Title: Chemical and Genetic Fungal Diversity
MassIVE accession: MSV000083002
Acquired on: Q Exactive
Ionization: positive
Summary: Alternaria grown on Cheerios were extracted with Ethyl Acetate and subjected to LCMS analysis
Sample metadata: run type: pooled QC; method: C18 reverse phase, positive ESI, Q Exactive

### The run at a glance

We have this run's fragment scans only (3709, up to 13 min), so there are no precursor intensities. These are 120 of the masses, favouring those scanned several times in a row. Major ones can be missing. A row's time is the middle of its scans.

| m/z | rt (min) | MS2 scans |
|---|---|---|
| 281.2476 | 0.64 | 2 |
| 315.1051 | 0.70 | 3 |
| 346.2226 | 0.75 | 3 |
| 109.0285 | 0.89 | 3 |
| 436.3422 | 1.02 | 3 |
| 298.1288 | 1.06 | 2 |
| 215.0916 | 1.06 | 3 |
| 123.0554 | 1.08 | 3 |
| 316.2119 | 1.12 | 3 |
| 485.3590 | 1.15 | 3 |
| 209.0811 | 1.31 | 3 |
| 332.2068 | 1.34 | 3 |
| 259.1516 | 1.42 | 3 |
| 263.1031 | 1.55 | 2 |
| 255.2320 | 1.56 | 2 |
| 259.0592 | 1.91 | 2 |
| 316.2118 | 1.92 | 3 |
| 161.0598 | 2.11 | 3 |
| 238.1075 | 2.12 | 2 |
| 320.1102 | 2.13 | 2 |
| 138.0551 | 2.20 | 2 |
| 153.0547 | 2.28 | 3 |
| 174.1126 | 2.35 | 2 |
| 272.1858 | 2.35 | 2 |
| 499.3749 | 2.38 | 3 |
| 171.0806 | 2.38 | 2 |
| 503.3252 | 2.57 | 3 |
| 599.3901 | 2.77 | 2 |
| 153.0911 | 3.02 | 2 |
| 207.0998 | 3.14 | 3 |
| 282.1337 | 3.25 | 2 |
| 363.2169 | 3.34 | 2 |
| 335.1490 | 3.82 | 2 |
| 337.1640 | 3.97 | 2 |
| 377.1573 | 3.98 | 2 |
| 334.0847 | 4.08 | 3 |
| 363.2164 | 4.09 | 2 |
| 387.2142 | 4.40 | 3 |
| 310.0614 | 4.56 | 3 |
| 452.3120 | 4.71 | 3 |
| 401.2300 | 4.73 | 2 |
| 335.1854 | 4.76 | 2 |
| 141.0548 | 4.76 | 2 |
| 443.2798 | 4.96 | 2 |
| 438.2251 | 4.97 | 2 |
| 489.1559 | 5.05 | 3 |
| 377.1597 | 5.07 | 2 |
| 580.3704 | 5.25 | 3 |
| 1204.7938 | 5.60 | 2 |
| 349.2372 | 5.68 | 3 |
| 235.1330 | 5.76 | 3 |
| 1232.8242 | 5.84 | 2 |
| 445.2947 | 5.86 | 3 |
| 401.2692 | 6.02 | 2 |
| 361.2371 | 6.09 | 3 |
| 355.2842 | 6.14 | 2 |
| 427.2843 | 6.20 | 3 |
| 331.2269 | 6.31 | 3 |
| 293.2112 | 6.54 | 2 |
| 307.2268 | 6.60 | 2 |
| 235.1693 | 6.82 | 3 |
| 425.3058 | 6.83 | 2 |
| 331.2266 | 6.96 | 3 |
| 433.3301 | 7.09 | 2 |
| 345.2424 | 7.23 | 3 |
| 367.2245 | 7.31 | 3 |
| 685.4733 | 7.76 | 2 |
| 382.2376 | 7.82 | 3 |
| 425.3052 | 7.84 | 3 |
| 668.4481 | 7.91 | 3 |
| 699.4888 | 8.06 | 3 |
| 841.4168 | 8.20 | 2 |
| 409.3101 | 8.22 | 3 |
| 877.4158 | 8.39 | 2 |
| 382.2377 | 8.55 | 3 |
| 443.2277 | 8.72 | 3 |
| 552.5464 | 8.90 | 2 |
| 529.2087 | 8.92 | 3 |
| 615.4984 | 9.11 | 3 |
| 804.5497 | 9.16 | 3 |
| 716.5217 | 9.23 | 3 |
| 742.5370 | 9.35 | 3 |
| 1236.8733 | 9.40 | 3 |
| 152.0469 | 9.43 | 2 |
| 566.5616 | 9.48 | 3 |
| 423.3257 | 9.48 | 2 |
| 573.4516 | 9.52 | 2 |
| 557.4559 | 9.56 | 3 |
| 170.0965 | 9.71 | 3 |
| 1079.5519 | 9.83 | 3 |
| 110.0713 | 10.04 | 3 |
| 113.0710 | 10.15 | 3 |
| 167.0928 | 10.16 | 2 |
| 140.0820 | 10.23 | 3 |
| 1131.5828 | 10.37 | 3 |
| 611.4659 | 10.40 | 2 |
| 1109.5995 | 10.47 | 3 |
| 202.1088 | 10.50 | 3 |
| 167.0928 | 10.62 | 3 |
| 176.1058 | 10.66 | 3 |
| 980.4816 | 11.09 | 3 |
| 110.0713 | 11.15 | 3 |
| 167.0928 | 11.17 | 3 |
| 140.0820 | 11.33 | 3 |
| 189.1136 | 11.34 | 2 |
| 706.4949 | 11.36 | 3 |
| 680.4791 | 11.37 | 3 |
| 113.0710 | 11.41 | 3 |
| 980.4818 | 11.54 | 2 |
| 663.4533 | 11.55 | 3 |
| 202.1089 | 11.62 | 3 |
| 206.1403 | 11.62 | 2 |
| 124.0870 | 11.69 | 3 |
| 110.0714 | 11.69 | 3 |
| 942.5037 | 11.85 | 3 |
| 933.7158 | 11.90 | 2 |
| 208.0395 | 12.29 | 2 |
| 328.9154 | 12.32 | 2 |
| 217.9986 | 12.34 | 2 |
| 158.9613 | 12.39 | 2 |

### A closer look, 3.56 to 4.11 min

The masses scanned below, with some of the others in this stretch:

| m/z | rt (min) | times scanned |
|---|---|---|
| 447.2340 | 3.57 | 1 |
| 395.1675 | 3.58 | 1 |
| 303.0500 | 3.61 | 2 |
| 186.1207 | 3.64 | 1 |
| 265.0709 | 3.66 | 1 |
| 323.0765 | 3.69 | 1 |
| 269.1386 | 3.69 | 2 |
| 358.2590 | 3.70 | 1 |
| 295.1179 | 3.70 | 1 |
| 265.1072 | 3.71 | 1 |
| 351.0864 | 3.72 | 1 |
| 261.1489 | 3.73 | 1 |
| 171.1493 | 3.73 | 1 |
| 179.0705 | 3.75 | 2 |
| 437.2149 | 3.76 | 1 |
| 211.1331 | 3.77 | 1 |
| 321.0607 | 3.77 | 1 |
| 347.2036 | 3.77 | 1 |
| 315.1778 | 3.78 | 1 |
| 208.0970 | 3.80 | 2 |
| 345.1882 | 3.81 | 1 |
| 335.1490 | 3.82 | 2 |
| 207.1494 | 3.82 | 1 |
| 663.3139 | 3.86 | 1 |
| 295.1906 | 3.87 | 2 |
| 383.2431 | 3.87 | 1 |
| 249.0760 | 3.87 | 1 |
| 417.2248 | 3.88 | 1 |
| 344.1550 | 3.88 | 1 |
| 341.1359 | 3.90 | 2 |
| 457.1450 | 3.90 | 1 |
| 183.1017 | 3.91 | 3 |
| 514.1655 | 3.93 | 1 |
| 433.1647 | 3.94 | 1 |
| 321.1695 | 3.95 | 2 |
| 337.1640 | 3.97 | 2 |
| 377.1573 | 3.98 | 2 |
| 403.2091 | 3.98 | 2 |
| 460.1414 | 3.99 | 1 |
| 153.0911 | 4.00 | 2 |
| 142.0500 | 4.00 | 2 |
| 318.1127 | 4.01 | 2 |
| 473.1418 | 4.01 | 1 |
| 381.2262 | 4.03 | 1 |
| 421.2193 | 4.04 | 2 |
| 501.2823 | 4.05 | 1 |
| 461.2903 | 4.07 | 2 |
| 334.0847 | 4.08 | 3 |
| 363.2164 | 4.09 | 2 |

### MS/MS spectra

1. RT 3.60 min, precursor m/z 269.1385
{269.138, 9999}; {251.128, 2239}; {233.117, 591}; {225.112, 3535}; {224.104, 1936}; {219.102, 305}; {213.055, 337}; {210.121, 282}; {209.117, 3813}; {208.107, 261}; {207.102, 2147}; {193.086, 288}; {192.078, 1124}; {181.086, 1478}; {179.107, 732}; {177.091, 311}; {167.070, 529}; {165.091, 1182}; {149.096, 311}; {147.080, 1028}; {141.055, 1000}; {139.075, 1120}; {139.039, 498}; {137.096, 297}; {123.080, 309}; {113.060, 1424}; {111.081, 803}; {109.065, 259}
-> Composition C14H21O5+; not identified further.
Peak formulas, by exact mass: 109.065 C7H9O+; 111.081 C7H11O+; 113.060 C6H9O2+; 123.080 C8H11O+; 137.096 C9H13O+; 139.039 C7H7O3+; 139.075 C8H11O2+; 141.055 C7H9O3+; 147.080 C10H11O+; 149.096 C10H13O+; 165.091 C10H13O2+; 167.070 C9H11O3+; 177.091 C11H13O2+ (C3H8O3 lost); 179.107 C11H15O2+ (C3H6O3 lost); 181.086 C10H13O3+ (C4H8O2 lost); 192.078 C11H12O3+•; 193.086 C11H13O3+ (C3H8O2 lost); 207.102 C12H15O3+ (C2H6O2 lost); 209.117 C12H17O3+ (C2H4O2 lost); 219.102 C13H15O3+; 224.104 C12H16O4+•; 225.112 C12H17O4+ (C2H4O lost); 233.117 C14H17O3+ (2 H2O lost); 251.128 C14H19O4+ (H2O lost); 269.138 precursor

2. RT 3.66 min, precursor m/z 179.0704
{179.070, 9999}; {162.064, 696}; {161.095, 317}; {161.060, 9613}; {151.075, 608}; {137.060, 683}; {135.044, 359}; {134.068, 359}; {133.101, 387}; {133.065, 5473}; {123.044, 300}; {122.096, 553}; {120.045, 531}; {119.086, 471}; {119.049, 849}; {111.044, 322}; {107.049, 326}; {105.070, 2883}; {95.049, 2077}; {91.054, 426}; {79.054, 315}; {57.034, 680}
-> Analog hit: 3,4-dihydroxyphenylglycol | OCC(O)c1ccc(O)c(O)c1 | [M+H-H2O]+ | delta +26.0157 | +C2H2. That gives C10H11O3+. Treat the relationship as a lead only.
Peak formulas, by exact mass: 79.054 C6H7+; 95.049 C6H7O+ (C4H4O2 lost); 105.070 C8H9+ (C2H2O3 lost); 107.049 C7H7O+ (C3H4O2 lost); 111.044 C6H7O2+ (C4H4O lost); 119.049 C8H7O+ (C2H4O2 lost); 123.044 C7H7O2+ (C3H4O lost); 133.065 C9H9O+ (CH2O2 lost); 135.044 C8H7O2+ (C2H4O lost); 137.060 C8H9O2+ (C2H2O lost); 151.075 C9H11O2+ (CO lost); 161.060 C10H9O2+ (H2O lost); 179.070 precursor

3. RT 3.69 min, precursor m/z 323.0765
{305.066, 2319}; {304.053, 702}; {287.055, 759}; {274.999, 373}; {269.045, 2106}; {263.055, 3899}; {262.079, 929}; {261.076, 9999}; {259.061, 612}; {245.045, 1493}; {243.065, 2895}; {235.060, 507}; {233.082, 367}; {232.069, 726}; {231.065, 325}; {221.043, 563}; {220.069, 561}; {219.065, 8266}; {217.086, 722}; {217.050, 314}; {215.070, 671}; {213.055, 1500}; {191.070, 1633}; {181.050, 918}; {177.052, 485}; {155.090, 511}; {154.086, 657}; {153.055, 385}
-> Ion C15H15O8+, likely [M+H]+ of C15H14O8; structure open.
Peak formulas, by exact mass: 181.050 C9H9O4+; 191.070 C11H11O3+; 213.055 C13H9O3+; 215.070 C13H11O3+; 217.086 C13H13O3+; 219.065 C12H11O4+; 235.060 C12H11O5+ (C3H4O3 lost); 243.065 C14H11O4+ (CH4O4 lost); 245.045 C13H9O5+ (C2H6O3 lost); 259.061 C14H11O5+ (CH2O2 + H2O lost); 261.076 C14H13O5+ (CH2O3 lost); 263.055 C13H11O6+ (C2H4O2 lost); 269.045 C15H9O5+ (3 H2O lost); 287.055 C15H11O6+ (2 H2O lost); 305.066 C15H13O7+ (H2O lost)
Structure candidates for C15H14O8 [M+H]+, most likely first: COc1cc(O)c(C(=O)O)c(C2=CC(=O)OC2(C)CC(=O)O)c1 (32%); COc1cc(O)c2c(c1)C1(CC(=O)O)OC(=O)CC1(C)OC2=O (8%); COc1cc(O)c2c(c1)C(=CC(=O)O)C(C)(CC(=O)O)OC2=O (6%); not listed (54%)

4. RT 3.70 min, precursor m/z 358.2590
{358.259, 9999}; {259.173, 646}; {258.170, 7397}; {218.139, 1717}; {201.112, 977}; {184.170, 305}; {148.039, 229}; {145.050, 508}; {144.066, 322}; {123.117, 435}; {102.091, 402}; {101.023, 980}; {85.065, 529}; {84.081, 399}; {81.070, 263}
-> Ion C19H36NO5+, likely [M+H]+ of C19H35NO5; structure open.
Peak formulas, by exact mass: 84.081 C5H10N+; 85.065 C5H9O+; 101.023 C4H5O3+; 102.091 C5H12NO+; 123.117 C9H15+; 144.066 C6H10NO3+; 145.050 C6H9O4+; 184.170 C11H22NO+; 201.112 C10H17O4+; 218.139 C10H20NO4+; 258.170 C13H24NO4+; 358.259 precursor
Structure candidates for C19H35NO5 [M+H]+, most likely first: CCCCOC(=O)CCC(=O)OCCN1C(C)(C)CC(O)CC1(C)C (in silico) (20%); CC(C)COC(=O)CCC(=O)OCCN1C(C)(C)CC(O)CC1(C)C (in silico) (3%); not listed (77%)

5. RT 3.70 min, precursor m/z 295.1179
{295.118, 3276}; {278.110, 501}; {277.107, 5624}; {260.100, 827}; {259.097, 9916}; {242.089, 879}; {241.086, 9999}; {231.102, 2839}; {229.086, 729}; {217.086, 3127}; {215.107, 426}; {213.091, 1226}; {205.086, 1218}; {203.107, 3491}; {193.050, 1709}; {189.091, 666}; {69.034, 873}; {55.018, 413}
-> Composition C15H19O6+; not identified further.
Peak formulas, by exact mass: 55.018 C3H3O+; 69.034 C4H5O+; 189.091 C12H13O2+; 193.050 C10H9O4+; 203.107 C13H15O2+ (C2H4O4 lost); 205.086 C12H13O3+ (C3H6O3 lost); 213.091 C14H13O2+; 215.107 C14H15O2+ (CH4O4 lost); 217.086 C13H13O3+ (C2H6O3 lost); 229.086 C14H13O3+; 231.102 C14H15O3+ (CH2O2 + H2O lost); 241.086 C15H13O3+ (3 H2O lost); 259.097 C15H15O4+ (2 H2O lost); 277.107 C15H17O5+ (H2O lost); 295.118 precursor

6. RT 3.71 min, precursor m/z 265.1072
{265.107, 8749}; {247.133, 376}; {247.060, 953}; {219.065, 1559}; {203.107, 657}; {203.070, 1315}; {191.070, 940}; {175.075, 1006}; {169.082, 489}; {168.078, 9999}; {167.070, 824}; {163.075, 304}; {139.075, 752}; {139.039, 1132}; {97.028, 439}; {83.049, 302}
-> Composition C14H17O5+; not identified further.
Peak formulas, by exact mass: 97.028 C5H5O2+; 139.039 C7H7O3+; 139.075 C8H11O2+; 167.070 C9H11O3+ (C5H6O2 lost); 168.078 C9H12O3+•; 175.075 C11H11O2+ (C3H6O3 lost); 191.070 C11H11O3+ (C3H6O2 lost); 203.070 C12H11O3+ (C2H6O2 lost); 203.107 C13H15O2+ (CH2O3 lost); 219.065 C12H11O4+ (C2H6O lost); 265.107 precursor

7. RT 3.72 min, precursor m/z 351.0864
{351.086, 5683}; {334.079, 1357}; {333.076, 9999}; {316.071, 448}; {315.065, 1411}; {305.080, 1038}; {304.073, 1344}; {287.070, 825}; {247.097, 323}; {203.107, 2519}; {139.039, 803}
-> Ion C20H15O6+, likely [M+H]+ of C20H14O6; structure open.
Peak formulas, by exact mass: 139.039 C7H7O3+; 287.070 C19H11O3+ (CH2O2 + H2O lost); 304.073 C19H12O4+•; 305.080 C19H13O4+ (CH2O2 lost); 315.065 C20H11O4+ (2 H2O lost); 333.076 C20H13O5+ (H2O lost); 351.086 precursor
Structure candidates for C20H14O6 [M+H]+, most likely first: O=C1C=Cc2c3c4c(c(O)ccc4c4ccc(O)c1c24)C(O)C(O)C3O (14%); Stemphyltoxin II, O=C1CCC2(O)c3c(ccc(O)c31)-c1ccc(O)c3c1C2C1OC1C3=O (8%); Alteichin, O=C1CC(O)C2c3c(ccc(O)c31)-c1ccc(O)c3c1C2(O)C=CC3=O (5%); not listed (73%)

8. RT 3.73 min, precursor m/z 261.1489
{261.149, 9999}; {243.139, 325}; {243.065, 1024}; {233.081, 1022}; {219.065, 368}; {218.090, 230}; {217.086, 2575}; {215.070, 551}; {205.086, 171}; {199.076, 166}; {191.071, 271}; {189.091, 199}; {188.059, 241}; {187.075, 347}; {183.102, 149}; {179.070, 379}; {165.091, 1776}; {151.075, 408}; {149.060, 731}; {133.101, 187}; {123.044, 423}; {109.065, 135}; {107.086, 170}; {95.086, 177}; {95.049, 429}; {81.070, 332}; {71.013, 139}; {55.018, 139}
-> Composition C16H21O3+; not identified further.
Peak formulas, by exact mass: 55.018 C3H3O+; 71.013 C3H3O2+; 81.070 C6H9+; 95.049 C6H7O+; 95.086 C7H11+; 107.086 C8H11+; 109.065 C7H9O+; 123.044 C7H7O2+; 133.101 C10H13+; 149.060 C9H9O2+; 151.075 C9H11O2+; 165.091 C10H13O2+ (C6H8O lost); 179.070 C10H11O3+ (C6H10 lost); 183.102 C10H15O3+ (C6H6 lost); 187.075 C12H11O2+ (C4H10O lost); 189.091 C12H13O2+ (C4H8O lost); 191.071 C11H11O3+ (C5H10 lost); 199.076 C13H11O2+; 205.086 C12H13O3+ (C4H8 lost); 217.086 C13H13O3+ (C3H8 lost); 243.139 C16H19O2+ (H2O lost); 261.149 precursor

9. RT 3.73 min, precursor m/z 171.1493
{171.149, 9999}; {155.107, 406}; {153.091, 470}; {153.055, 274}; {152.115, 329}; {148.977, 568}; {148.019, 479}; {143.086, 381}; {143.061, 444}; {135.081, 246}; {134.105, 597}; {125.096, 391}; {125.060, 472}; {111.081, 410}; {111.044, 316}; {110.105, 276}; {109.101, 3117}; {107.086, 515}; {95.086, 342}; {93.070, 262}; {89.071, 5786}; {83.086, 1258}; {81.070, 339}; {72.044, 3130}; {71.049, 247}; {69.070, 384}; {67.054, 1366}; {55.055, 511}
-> Ion C9H19N2O+, likely [M+H]+ of C9H18N2O; structure open.
Peak formulas, by exact mass: 55.055 C4H7+; 67.054 C5H7+; 69.070 C5H9+; 71.049 C4H7O+; 72.044 C3H6NO+ (C6H13N lost); 81.070 C6H9+ (C3H10N2O lost); 83.086 C6H11+ (C3H8N2O lost); 89.071 C3H9N2O+ (C6H10 lost); 93.070 C7H9+; 95.086 C7H11+ (C2H8N2O lost); 107.086 C8H11+; 109.101 C8H13+ (CH6N2O lost); 111.081 C7H11O+ (C2H8N2 lost); 125.096 C8H13O+ (CH6N2 lost); 171.149 precursor

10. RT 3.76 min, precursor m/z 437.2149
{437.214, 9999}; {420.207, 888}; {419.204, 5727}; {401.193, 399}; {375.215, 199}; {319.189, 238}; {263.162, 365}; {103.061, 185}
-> Ion C21H34NaO8+, likely [M+Na]+ of C21H34O8; structure open.
Peak formulas, by exact mass: 263.162 C14H24NaO3+; 319.189 C17H28NaO4+; 419.204 C21H32NaO7+ (H2O lost); 437.214 precursor

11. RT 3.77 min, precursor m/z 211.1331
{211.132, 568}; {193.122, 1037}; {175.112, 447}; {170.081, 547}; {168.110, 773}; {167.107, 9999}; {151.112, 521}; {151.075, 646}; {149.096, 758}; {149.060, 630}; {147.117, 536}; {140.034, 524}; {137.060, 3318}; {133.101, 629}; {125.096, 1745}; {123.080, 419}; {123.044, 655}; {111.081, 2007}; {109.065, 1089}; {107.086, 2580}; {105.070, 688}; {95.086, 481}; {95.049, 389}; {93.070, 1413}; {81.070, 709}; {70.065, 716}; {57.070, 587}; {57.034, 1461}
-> Composition C12H19O3+; not identified further.
Peak formulas, by exact mass: 57.034 C3H5O+; 57.070 C4H9+; 81.070 C6H9+; 93.070 C7H9+; 95.086 C7H11+; 105.070 C8H9+; 107.086 C8H11+; 109.065 C7H9O+; 111.081 C7H11O+; 123.044 C7H7O2+ (C5H12O lost); 123.080 C8H11O+ (C4H8O2 lost); 125.096 C8H13O+ (C4H6O2 lost); 133.101 C10H13+ (C2H6O3 lost); 137.060 C8H9O2+ (C4H10O lost); 147.117 C11H15+ (CH2O2 + H2O lost); 149.060 C9H9O2+; 149.096 C10H13O+ (C2H6O2 lost); 151.075 C9H11O2+ (C3H8O lost); 151.112 C10H15O+ (C2H4O2 lost); 167.107 C10H15O2+ (C2H4O lost); 175.112 C12H15O+ (2 H2O lost); 193.122 C12H17O2+ (H2O lost); 211.132 precursor

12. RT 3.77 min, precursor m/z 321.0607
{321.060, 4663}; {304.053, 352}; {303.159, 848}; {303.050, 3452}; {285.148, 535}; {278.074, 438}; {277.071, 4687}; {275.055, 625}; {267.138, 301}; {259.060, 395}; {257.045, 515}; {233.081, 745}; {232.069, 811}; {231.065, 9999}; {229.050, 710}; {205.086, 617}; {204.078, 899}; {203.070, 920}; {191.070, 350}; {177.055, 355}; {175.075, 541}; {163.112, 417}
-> Composition C15H13O8+; not identified further.
Peak formulas, by exact mass: 175.075 C11H11O2+; 203.070 C12H11O3+; 205.086 C12H13O3+; 229.050 C13H9O4+ (C2H4O4 lost); 231.065 C13H11O4+ (C2H2O4 lost); 233.081 C13H13O4+ (C2O4 lost); 257.045 C14H9O5+ (CH2O2 + H2O lost); 275.055 C14H11O6+ (CH2O2 lost); 277.071 C14H13O6+ (CO2 lost); 303.050 C15H11O7+ (H2O lost); 321.060 precursor

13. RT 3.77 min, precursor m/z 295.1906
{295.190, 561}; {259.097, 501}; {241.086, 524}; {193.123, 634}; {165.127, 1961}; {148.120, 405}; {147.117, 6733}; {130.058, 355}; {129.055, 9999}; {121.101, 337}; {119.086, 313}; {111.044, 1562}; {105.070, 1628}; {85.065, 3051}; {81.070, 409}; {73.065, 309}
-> Composition C17H27O4+; not identified further.
Peak formulas, by exact mass: 81.070 C6H9+; 85.065 C5H9O+; 105.070 C8H9+; 111.044 C6H7O2+; 129.055 C6H9O3+; 147.117 C11H15+; 165.127 C11H17O+; 193.123 C12H17O2+; 295.190 precursor

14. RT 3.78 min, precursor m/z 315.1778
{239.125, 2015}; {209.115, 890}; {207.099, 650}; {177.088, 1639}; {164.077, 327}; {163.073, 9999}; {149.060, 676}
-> Composition C12H23N6O4+; not identified further. This ion alone may not settle the call.
Peak formulas, by exact mass: 163.073 C6H7N6+; 209.115 C8H13N6O+; 239.125 C9H15N6O2+ (C3H8O2 lost)

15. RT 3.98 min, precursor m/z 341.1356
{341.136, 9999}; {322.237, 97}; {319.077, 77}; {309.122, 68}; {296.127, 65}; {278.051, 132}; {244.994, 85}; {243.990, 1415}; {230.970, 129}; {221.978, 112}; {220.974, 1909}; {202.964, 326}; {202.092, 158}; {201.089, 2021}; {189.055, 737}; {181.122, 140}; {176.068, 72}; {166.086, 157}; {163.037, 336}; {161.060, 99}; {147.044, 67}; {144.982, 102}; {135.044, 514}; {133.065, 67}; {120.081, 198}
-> Composition C18H22NaO5+; not identified further. This ion alone may not settle the call.

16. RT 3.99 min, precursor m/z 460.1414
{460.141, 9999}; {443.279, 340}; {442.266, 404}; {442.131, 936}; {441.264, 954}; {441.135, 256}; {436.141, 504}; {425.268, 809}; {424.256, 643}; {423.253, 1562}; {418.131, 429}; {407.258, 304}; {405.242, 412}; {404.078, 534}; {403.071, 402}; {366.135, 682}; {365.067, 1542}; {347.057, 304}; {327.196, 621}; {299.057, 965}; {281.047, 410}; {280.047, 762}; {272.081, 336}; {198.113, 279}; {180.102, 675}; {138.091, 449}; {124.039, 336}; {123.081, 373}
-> Precursor loses H2O to 442.131, C2H2O to 418.131, C4H8 to 404.078. Low-mass fragments fit 138.091 C8H12NO+, 124.039 C6H6NO2+, 123.081 C8H11O+.

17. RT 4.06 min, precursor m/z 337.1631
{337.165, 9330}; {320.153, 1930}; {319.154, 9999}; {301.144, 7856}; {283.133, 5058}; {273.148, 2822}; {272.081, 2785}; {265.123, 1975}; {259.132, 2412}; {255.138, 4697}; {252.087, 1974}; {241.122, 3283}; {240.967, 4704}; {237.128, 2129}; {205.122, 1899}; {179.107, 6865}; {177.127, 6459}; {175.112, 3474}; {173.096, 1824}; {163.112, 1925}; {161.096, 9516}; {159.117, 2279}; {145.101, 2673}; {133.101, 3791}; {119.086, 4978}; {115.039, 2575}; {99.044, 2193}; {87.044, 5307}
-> Precursor loses CH2O2 + H2O to 273.148. Low-mass fragments fit 163.112 C11H15O+, 159.117 C12H15+, 145.101 C11H13+, 133.101 C10H13+, 119.086 C9H11+, 115.039 C5H7O3+, 99.044 C5H7O2+, 87.044 C4H7O2+.

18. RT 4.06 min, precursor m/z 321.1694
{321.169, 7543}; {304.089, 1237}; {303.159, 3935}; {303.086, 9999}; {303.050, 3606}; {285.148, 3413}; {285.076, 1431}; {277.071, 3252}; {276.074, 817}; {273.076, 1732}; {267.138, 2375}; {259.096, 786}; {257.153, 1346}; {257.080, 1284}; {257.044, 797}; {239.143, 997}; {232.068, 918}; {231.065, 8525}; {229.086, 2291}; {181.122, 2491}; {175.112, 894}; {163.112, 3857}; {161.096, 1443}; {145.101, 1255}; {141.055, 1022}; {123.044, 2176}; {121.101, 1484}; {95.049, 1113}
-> Best ion formula, uncertain: C18H25O5+.

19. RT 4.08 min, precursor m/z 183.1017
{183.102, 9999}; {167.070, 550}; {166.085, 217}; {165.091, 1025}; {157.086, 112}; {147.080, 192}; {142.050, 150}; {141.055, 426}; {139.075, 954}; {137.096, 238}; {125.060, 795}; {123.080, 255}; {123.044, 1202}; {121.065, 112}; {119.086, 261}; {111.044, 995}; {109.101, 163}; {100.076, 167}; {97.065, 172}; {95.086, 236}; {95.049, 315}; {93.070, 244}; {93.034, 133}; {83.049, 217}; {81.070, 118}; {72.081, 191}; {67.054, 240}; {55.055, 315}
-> Ion C10H15O3+, likely [M+H]+ of C10H14O3; structure open.
Peak formulas, by exact mass: 55.055 C4H7+; 67.054 C5H7+; 81.070 C6H9+; 83.049 C5H7O+; 93.034 C6H5O+ (C4H10O2 lost); 93.070 C7H9+ (C3H6O3 lost); 95.049 C6H7O+ (C4H8O2 lost); 95.086 C7H11+ (C3H4O3 lost); 97.065 C6H9O+ (C4H6O2 lost); 109.101 C8H13+ (C2H2O3 lost); 111.044 C6H7O2+ (C4H8O lost); 119.086 C9H11+ (CH2O2 + H2O lost); 121.065 C8H9O+ (C2H6O2 lost); 123.044 C7H7O2+ (C3H8O lost); 123.080 C8H11O+ (C2H4O2 lost); 125.060 C7H9O2+ (C3H6O lost); 137.096 C9H13O+ (CH2O2 lost); 139.075 C8H11O2+ (C2H4O lost); 141.055 C7H9O3+ (C3H6 lost); 147.080 C10H11O+ (2 H2O lost); 157.086 C8H13O3+ (C2H2 lost); 165.091 C10H13O2+ (H2O lost); 167.070 C9H11O3+ (CH4 lost); 183.102 precursor

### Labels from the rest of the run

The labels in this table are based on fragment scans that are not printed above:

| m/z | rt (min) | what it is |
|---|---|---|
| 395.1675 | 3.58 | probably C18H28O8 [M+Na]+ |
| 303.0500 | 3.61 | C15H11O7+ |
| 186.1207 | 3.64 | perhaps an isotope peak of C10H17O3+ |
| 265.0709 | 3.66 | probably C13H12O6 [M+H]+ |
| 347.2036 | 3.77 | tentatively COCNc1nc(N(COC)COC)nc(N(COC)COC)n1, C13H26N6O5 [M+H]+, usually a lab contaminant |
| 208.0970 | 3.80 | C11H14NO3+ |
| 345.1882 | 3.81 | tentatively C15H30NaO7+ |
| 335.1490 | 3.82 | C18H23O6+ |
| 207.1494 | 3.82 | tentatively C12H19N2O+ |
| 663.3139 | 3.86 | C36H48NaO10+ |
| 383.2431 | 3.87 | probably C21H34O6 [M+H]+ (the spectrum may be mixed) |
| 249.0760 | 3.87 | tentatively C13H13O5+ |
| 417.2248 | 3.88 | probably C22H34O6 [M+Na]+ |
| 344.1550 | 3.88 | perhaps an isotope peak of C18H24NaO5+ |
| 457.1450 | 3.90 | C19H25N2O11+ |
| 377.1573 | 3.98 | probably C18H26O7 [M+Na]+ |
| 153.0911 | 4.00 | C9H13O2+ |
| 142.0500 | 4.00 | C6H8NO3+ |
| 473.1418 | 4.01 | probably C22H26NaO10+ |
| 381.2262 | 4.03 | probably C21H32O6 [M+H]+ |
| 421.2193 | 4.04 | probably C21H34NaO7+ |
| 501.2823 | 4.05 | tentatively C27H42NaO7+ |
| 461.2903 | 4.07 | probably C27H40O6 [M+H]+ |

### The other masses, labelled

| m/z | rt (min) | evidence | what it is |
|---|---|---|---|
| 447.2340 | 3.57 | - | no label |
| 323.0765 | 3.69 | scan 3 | probably C15H14O8 [M+H]+ |
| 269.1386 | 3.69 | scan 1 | C14H21O5+ |
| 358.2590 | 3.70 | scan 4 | probably C19H35NO5 [M+H]+ |
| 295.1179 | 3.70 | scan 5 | C15H19O6+ |
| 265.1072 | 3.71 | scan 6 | C14H17O5+ |
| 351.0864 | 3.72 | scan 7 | probably C20H14O6 [M+H]+ |
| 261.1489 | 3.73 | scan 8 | C16H21O3+ |
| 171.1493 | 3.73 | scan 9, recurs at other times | probably C9H18N2O [M+H]+ (perhaps background, or a peak's tail) |
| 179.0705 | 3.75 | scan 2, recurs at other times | C10H11O3+ (perhaps background, or a peak's tail) |
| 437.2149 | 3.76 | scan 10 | probably C21H34O8 [M+Na]+ |
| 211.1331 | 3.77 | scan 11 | C12H19O3+ |
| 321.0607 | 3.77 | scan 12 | C15H13O8+ |
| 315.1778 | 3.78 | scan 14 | probably C12H23N6O4+ |
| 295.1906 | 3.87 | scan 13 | C17H27O4+ |
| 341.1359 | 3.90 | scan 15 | probably C18H22NaO5+ |
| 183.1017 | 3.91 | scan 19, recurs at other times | probably C10H14O3 [M+H]+ (perhaps background, or a peak's tail) |
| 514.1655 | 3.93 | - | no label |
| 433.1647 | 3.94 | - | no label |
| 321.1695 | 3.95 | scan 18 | tentatively C18H25O5+ |
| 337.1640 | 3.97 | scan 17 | no label |
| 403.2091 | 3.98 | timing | probably [M+Na]+ of the molecule that gives 381.2262 (C21H32O6) |
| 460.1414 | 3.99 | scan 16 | no label |
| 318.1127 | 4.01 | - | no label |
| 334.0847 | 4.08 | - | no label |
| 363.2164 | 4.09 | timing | probably [M+H-H2O]+ of the molecule that gives 381.2262 (C21H32O6) |

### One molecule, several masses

- At 4.03 min, 3 masses probably come from one molecule, C21H32O6: 381.2262 [M+H]+, 403.2091 [M+Na]+ and 363.2164 [M+H-H2O]+.